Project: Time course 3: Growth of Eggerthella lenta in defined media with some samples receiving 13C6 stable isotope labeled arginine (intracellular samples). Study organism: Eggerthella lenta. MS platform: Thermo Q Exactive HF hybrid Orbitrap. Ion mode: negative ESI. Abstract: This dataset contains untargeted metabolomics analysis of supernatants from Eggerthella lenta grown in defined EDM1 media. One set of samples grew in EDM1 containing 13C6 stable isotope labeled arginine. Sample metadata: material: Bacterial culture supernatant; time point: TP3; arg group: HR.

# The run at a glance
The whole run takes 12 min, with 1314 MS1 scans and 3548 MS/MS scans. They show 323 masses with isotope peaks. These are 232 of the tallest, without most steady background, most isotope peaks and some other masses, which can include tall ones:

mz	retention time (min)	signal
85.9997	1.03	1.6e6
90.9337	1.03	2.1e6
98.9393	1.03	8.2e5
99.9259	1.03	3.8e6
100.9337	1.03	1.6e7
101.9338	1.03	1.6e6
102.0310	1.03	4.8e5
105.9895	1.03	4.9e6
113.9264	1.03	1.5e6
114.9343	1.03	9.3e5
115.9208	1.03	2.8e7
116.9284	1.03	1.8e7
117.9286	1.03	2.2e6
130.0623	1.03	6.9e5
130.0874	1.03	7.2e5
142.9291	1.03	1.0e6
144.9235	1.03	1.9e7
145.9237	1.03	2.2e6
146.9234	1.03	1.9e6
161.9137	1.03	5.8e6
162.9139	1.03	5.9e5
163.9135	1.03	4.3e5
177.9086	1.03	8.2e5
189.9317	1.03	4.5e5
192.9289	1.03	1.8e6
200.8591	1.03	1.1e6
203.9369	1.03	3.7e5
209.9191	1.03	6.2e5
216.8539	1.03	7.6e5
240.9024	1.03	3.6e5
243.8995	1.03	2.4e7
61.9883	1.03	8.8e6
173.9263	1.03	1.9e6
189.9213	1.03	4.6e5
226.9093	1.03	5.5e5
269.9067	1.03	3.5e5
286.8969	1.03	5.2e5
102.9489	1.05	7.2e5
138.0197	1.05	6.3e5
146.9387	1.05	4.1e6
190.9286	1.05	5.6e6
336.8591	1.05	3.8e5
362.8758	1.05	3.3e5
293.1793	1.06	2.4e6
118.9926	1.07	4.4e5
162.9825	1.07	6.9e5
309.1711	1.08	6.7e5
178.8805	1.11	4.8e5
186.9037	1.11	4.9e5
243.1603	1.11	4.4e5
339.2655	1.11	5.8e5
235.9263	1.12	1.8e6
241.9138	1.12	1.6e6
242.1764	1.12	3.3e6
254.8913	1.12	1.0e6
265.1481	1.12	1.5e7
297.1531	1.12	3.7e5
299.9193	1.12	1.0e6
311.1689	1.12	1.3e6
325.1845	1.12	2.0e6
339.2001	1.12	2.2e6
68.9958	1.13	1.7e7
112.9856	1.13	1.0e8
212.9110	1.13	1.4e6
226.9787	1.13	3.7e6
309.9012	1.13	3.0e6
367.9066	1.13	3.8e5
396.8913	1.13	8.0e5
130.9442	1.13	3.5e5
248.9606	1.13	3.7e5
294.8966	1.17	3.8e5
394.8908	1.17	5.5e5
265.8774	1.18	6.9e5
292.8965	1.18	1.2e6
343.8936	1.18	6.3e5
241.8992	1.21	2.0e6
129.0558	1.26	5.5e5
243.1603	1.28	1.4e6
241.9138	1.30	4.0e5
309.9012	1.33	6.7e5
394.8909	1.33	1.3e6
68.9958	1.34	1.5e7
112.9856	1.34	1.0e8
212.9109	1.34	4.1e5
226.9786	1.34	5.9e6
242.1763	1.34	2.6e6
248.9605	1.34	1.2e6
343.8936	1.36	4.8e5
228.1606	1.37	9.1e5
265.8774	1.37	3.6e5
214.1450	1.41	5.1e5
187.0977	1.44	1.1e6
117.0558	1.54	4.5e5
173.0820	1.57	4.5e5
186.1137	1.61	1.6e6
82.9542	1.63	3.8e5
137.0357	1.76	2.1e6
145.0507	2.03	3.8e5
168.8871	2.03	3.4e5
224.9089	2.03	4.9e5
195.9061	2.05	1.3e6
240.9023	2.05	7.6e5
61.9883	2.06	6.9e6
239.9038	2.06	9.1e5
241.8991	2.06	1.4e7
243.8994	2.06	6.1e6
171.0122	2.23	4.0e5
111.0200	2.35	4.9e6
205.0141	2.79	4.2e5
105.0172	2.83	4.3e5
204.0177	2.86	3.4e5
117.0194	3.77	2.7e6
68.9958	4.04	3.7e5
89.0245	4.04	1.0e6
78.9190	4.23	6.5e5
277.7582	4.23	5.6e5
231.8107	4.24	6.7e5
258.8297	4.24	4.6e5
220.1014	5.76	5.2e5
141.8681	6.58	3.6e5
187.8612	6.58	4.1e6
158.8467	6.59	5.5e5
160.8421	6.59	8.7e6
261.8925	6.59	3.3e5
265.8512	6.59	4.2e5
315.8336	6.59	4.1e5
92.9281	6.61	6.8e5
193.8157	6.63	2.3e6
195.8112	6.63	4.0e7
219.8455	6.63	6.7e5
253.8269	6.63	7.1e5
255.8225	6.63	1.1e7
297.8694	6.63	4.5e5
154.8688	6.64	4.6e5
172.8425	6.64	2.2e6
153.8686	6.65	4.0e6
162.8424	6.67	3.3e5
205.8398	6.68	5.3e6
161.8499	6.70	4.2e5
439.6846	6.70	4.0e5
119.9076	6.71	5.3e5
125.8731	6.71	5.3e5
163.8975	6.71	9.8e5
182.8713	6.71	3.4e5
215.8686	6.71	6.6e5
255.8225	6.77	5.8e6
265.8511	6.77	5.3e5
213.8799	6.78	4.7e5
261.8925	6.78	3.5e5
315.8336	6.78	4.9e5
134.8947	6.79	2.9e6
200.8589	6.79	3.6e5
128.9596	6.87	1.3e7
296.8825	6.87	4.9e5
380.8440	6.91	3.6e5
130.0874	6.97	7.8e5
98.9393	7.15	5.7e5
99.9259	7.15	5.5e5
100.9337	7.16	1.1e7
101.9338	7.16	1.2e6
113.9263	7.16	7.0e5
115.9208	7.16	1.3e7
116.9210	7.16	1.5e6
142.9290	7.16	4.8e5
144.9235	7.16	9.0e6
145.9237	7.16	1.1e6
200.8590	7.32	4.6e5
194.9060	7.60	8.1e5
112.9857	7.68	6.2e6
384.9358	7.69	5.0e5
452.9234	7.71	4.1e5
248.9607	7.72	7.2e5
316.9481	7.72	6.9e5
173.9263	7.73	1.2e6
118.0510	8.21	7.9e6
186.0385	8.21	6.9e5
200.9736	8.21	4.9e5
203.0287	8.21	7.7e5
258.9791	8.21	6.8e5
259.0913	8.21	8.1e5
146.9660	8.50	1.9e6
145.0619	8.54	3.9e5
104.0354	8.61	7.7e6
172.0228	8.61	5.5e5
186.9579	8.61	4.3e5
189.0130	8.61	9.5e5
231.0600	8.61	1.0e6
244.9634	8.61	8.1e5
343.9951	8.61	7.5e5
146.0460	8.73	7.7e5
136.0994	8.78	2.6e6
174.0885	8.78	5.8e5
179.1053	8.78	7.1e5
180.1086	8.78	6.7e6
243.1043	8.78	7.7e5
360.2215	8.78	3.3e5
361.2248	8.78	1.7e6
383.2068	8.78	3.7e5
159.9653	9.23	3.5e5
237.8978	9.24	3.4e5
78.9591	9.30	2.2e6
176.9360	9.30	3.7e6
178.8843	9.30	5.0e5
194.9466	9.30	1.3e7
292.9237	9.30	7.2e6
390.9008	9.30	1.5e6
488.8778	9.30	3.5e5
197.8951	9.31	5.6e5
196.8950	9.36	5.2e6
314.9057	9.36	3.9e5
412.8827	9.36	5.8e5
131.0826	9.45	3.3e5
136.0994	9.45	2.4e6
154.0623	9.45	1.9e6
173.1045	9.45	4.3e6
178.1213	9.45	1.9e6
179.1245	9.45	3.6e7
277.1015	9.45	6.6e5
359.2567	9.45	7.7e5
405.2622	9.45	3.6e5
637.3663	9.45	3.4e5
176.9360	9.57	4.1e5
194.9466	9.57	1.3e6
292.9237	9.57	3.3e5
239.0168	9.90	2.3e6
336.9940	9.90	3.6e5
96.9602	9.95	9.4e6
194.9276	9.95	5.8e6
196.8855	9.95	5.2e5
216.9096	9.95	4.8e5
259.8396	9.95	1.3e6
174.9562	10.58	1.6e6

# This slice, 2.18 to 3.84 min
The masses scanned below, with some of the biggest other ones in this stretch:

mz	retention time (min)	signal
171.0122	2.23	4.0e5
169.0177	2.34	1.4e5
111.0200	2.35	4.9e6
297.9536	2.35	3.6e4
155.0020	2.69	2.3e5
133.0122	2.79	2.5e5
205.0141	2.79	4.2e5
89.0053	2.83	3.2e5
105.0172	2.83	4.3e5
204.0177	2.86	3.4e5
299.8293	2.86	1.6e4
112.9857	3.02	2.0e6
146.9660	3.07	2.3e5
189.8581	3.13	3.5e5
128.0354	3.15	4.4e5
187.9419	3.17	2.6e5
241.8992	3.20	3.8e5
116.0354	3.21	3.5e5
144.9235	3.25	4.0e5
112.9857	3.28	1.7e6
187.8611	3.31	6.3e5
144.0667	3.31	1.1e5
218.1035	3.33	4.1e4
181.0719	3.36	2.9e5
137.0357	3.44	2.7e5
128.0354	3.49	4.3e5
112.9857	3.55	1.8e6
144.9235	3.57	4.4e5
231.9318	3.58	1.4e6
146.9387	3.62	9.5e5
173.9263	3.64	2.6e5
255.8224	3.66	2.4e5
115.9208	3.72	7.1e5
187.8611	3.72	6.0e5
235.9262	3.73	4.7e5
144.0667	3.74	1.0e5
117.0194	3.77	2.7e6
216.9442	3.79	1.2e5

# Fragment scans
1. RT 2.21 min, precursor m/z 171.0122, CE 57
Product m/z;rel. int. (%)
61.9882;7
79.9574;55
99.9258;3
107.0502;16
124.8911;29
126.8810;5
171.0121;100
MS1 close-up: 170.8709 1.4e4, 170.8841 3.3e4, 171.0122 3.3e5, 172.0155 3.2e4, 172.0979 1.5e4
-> Composition C7H7O3S-; not identified further.
Fragment ions:
  m/z 107.0502 C7H7O- (loss of O2S)
  m/z 171.0121 C7H7O3S- (precursor)

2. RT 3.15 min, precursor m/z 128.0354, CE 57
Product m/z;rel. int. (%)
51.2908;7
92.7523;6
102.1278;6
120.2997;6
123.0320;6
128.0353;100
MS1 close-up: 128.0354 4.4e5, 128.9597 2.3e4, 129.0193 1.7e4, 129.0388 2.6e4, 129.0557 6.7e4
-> Composition C5H6NO3-; not identified further. This scan alone may not settle the call.

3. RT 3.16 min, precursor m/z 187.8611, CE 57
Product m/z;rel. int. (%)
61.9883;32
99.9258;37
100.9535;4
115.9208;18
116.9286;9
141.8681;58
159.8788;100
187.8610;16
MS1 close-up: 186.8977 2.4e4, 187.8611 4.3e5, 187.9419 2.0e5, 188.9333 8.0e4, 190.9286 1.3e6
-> Reads as inorganic or metal-containing ion.

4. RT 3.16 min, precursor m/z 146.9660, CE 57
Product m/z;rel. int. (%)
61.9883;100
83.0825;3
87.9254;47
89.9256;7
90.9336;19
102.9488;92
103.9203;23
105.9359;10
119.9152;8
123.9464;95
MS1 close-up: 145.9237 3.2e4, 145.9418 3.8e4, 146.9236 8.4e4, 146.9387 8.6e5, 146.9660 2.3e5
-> Reads as inorganic or metal-containing ion. The spectrum may be mixed.

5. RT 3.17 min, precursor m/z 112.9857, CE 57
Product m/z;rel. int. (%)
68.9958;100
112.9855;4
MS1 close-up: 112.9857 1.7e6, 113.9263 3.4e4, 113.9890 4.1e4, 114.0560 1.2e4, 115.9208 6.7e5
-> [M-H]- of C2HF3O2, probably Trifluoroacetic acid, O=C(O)C(F)(F)F. This scan alone may not settle the call.
Possible structures for C2HF3O2 [M-H]- (probability):
  Trifluoroacetic acid, O=C(O)C(F)(F)F, p=0.76
  other, p=0.24
Fragment ions:
  m/z 68.9958 CF3- (loss of CO2)
  m/z 112.9855 C2F3O2- (precursor)

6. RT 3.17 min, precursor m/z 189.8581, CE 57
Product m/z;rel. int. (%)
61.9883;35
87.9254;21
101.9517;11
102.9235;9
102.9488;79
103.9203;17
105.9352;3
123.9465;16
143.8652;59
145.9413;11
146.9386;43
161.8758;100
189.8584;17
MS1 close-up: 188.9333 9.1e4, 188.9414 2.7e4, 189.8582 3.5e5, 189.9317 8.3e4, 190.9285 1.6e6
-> Reads as inorganic or metal-containing ion.

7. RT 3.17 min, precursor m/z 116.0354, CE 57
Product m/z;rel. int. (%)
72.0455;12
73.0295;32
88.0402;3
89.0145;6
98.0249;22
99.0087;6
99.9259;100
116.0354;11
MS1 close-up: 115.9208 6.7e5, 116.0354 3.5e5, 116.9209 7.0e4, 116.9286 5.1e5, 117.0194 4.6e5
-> Composition C4H6NO3-; not identified further. Some main peaks are unassigned, so the spectrum may be mixed. The spectrum may be mixed.

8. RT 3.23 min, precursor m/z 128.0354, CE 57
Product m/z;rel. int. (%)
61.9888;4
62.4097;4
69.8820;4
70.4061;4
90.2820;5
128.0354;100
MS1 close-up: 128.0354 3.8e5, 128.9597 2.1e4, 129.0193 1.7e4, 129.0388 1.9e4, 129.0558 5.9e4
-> Composition C5H6NO3-; not identified further. This scan alone may not settle the call.

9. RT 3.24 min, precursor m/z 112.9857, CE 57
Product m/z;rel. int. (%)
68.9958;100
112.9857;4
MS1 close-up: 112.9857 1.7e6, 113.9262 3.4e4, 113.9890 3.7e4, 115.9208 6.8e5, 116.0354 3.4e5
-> Tentatively Trifluoroacetic acid, O=C(O)C(F)(F)F (C2HF3O2, [M-H]-). This scan alone may not settle the call.
Possible structures for C2HF3O2 [M-H]- (probability):
  Trifluoroacetic acid, O=C(O)C(F)(F)F, p=0.65
  2,2-difluoro-2-hydroxyacetyl fluoride, O=C(F)C(O)(F)F, p=0.03
  other, p=0.32
Fragment ions:
  m/z 68.9958 CF3- (loss of CO2)
  m/z 112.9857 C2F3O2- (precursor)

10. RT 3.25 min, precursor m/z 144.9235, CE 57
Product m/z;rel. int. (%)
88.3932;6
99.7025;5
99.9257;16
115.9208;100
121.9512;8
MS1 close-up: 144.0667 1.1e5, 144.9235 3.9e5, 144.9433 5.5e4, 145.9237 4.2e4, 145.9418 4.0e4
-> Reads as inorganic or metal-containing ion.

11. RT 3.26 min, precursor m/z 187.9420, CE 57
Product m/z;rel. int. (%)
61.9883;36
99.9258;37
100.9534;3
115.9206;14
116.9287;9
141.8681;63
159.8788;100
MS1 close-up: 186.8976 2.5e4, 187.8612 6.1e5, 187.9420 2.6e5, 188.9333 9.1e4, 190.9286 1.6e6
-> Reads as inorganic or metal-containing ion. The spectrum may be mixed.

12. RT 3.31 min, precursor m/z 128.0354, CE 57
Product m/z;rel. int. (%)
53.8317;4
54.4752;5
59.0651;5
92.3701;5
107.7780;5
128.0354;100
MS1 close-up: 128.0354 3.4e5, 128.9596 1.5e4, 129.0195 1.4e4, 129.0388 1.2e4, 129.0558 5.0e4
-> Composition C5H6NO3-; not identified further. This scan alone may not settle the call.

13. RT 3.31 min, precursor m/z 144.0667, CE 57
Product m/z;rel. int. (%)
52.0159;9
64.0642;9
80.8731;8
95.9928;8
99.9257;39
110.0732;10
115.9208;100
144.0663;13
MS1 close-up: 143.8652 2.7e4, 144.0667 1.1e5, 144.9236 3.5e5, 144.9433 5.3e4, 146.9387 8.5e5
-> Tentative composition C6H10NO3-. This scan alone may not settle the call. Some main peaks are unassigned, so the spectrum may be mixed.

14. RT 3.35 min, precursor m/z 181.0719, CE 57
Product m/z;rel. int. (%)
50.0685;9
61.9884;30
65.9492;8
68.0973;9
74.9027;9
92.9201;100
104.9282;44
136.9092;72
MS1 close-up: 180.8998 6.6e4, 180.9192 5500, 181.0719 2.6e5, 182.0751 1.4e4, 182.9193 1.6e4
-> Tentative composition C6H13O6-. Some main peaks are unassigned, so the spectrum may be mixed.

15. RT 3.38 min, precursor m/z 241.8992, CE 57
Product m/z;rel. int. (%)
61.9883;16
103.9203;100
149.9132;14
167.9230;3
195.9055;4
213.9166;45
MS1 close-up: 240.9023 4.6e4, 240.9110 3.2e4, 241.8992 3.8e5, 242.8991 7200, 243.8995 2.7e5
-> Reads as inorganic or metal-containing ion.

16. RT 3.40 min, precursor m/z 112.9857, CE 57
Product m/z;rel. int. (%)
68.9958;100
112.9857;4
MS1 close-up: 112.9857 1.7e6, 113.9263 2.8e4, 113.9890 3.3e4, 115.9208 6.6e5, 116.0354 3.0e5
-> Tentatively Trifluoroacetic acid, O=C(O)C(F)(F)F (C2HF3O2, [M-H]-). Likely class: Carboxylic acids and derivatives. This scan alone may not settle the call.
Possible structures for C2HF3O2 [M-H]- (probability):
  Trifluoroacetic acid, O=C(O)C(F)(F)F, p=0.65
  2,2-difluoro-2-hydroxyacetyl fluoride, O=C(F)C(O)(F)F, p=0.03
  other, p=0.32
Fragment ions:
  m/z 68.9958 CF3- (loss of CO2)
  m/z 112.9857 C2F3O2- (precursor)

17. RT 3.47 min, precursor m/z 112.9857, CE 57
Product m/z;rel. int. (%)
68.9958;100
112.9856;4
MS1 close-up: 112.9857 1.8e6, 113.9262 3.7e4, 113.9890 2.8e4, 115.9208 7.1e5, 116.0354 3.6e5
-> Tentatively Trifluoroacetic acid, O=C(O)C(F)(F)F (C2HF3O2, [M-H]-). This scan alone may not settle the call.
Possible structures for C2HF3O2 [M-H]- (probability):
  Trifluoroacetic acid, O=C(O)C(F)(F)F, p=0.65
  2,2-difluoro-2-hydroxyacetyl fluoride, O=C(F)C(O)(F)F, p=0.03
  other, p=0.32
Fragment ions:
  m/z 68.9958 CF3- (loss of CO2)
  m/z 112.9856 C2F3O2- (precursor)

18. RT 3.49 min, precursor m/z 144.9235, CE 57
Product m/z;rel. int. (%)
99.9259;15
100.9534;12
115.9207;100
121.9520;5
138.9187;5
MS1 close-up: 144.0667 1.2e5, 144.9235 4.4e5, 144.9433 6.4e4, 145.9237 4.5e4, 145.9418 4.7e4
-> Reads as inorganic or metal-containing ion.

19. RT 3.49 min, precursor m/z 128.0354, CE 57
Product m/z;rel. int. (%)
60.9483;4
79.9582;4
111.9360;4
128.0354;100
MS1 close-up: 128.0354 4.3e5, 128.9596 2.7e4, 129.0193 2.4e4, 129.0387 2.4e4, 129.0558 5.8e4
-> Tentative composition C5H6NO3-.

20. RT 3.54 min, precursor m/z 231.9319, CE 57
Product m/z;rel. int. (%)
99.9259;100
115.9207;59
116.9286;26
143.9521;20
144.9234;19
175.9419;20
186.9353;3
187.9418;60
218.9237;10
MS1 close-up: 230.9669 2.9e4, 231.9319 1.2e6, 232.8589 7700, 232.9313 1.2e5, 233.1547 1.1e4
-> Reads as inorganic or metal-containing ion.

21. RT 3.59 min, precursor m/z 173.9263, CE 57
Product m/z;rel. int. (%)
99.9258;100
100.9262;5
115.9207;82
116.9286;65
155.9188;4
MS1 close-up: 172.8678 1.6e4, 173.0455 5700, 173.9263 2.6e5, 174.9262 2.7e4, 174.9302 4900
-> Reads as metal adduct ion.

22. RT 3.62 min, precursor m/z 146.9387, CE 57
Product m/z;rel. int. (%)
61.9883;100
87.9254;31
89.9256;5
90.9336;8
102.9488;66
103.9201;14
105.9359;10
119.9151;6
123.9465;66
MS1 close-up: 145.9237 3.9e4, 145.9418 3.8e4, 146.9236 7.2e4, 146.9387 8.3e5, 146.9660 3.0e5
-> Reads as inorganic or metal-containing ion.

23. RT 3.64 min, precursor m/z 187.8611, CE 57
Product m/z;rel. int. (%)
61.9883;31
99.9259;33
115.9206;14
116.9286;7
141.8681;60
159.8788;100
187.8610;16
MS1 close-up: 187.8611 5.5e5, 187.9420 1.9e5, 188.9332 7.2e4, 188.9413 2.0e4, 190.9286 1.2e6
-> Reads as inorganic or metal-containing ion.

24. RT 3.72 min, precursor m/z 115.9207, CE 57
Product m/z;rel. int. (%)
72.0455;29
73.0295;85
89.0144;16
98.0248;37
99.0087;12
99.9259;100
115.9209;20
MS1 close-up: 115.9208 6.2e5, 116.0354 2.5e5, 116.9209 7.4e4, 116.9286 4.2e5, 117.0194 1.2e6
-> Formula: undetermined. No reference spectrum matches.

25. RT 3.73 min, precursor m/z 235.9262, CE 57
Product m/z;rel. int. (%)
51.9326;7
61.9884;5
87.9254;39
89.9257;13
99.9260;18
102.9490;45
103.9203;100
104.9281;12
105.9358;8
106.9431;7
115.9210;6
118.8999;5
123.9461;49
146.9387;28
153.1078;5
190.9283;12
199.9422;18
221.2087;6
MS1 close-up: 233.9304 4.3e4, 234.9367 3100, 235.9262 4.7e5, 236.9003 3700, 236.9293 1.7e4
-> Reads as inorganic or metal-containing ion.

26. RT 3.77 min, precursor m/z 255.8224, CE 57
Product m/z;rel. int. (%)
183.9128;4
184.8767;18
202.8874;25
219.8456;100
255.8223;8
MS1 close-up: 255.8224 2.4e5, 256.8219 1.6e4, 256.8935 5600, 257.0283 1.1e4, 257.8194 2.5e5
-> Reads as inorganic or metal-containing ion.

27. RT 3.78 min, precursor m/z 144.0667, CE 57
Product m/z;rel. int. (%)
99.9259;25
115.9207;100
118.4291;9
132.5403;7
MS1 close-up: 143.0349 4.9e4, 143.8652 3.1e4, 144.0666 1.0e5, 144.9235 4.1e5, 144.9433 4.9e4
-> Composition C6H10NO3-; not identified further. This scan alone may not settle the call. Some main peaks are unassigned, so the spectrum may be mixed.

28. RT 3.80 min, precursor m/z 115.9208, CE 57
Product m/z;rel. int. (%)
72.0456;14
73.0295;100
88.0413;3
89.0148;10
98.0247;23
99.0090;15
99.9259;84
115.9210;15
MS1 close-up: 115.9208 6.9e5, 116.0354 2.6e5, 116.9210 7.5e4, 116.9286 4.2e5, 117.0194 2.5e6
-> Formula: undetermined. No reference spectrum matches.

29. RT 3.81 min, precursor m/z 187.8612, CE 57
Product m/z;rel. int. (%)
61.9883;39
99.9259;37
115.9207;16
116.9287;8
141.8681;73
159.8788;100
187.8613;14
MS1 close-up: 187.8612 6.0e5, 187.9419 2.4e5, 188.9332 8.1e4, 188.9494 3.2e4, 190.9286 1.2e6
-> Reads as inorganic or metal-containing ion.

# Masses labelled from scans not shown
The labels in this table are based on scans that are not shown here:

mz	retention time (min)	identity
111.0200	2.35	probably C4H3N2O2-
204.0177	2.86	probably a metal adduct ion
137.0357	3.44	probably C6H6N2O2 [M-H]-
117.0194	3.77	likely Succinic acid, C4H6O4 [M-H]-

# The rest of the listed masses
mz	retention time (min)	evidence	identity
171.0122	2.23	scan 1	C7H7O3S-
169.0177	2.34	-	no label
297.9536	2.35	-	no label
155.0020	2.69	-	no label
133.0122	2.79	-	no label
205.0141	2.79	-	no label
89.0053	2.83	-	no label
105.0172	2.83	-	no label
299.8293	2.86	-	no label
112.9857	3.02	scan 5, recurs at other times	likely Trifluoroacetic acid, C2HF3O2 [M-H]-, usually a lab contaminant (perhaps background, or a peak's tail)
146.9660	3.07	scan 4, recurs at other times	probably an inorganic or metal-containing ion (perhaps background, or a peak's tail)
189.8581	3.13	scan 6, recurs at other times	probably an inorganic or metal-containing ion (perhaps background, or a peak's tail)
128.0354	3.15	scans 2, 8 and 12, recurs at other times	probably C5H6NO3- (perhaps background, or a peak's tail)
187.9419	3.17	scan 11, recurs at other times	probably an inorganic or metal-containing ion (perhaps background, or a peak's tail)
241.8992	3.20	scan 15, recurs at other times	probably an inorganic or metal-containing ion (perhaps background, or a peak's tail)
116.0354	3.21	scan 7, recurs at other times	probably C4H6NO3- (the spectrum may be mixed) (perhaps background, or a peak's tail)
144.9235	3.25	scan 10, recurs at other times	probably an inorganic or metal-containing ion (perhaps background, or a peak's tail)
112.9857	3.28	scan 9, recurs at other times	tentatively Trifluoroacetic acid, C2HF3O2 [M-H]-, usually a lab contaminant (perhaps background, or a peak's tail)
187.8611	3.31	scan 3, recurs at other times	probably an inorganic or metal-containing ion (perhaps background, or a peak's tail)
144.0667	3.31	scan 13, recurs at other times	tentatively C6H10NO3- (the spectrum may be mixed) (perhaps background, or a peak's tail)
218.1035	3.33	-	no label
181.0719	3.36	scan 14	tentatively C6H13O6- (the spectrum may be mixed)
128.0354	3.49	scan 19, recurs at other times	tentatively C5H6NO3- (perhaps background, or a peak's tail)
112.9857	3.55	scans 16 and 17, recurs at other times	tentatively Trifluoroacetic acid, C2HF3O2 [M-H]-, usually a lab contaminant (perhaps background, or a peak's tail)
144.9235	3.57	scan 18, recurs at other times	probably an inorganic or metal-containing ion (perhaps background, or a peak's tail)
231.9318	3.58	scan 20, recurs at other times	probably an inorganic or metal-containing ion (perhaps background, or a peak's tail)
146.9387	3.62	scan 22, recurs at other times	probably an inorganic or metal-containing ion (perhaps background, or a peak's tail)
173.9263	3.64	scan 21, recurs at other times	probably a metal adduct ion (perhaps background, or a peak's tail)
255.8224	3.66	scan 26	probably an inorganic or metal-containing ion
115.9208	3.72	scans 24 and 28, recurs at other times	no label (perhaps background, or a peak's tail)
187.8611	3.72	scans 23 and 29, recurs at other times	probably an inorganic or metal-containing ion (perhaps background, or a peak's tail)
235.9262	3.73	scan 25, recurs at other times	probably an inorganic or metal-containing ion (perhaps background, or a peak's tail)
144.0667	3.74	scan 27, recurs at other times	probably C6H10NO3- (the spectrum may be mixed) (perhaps background, or a peak's tail)
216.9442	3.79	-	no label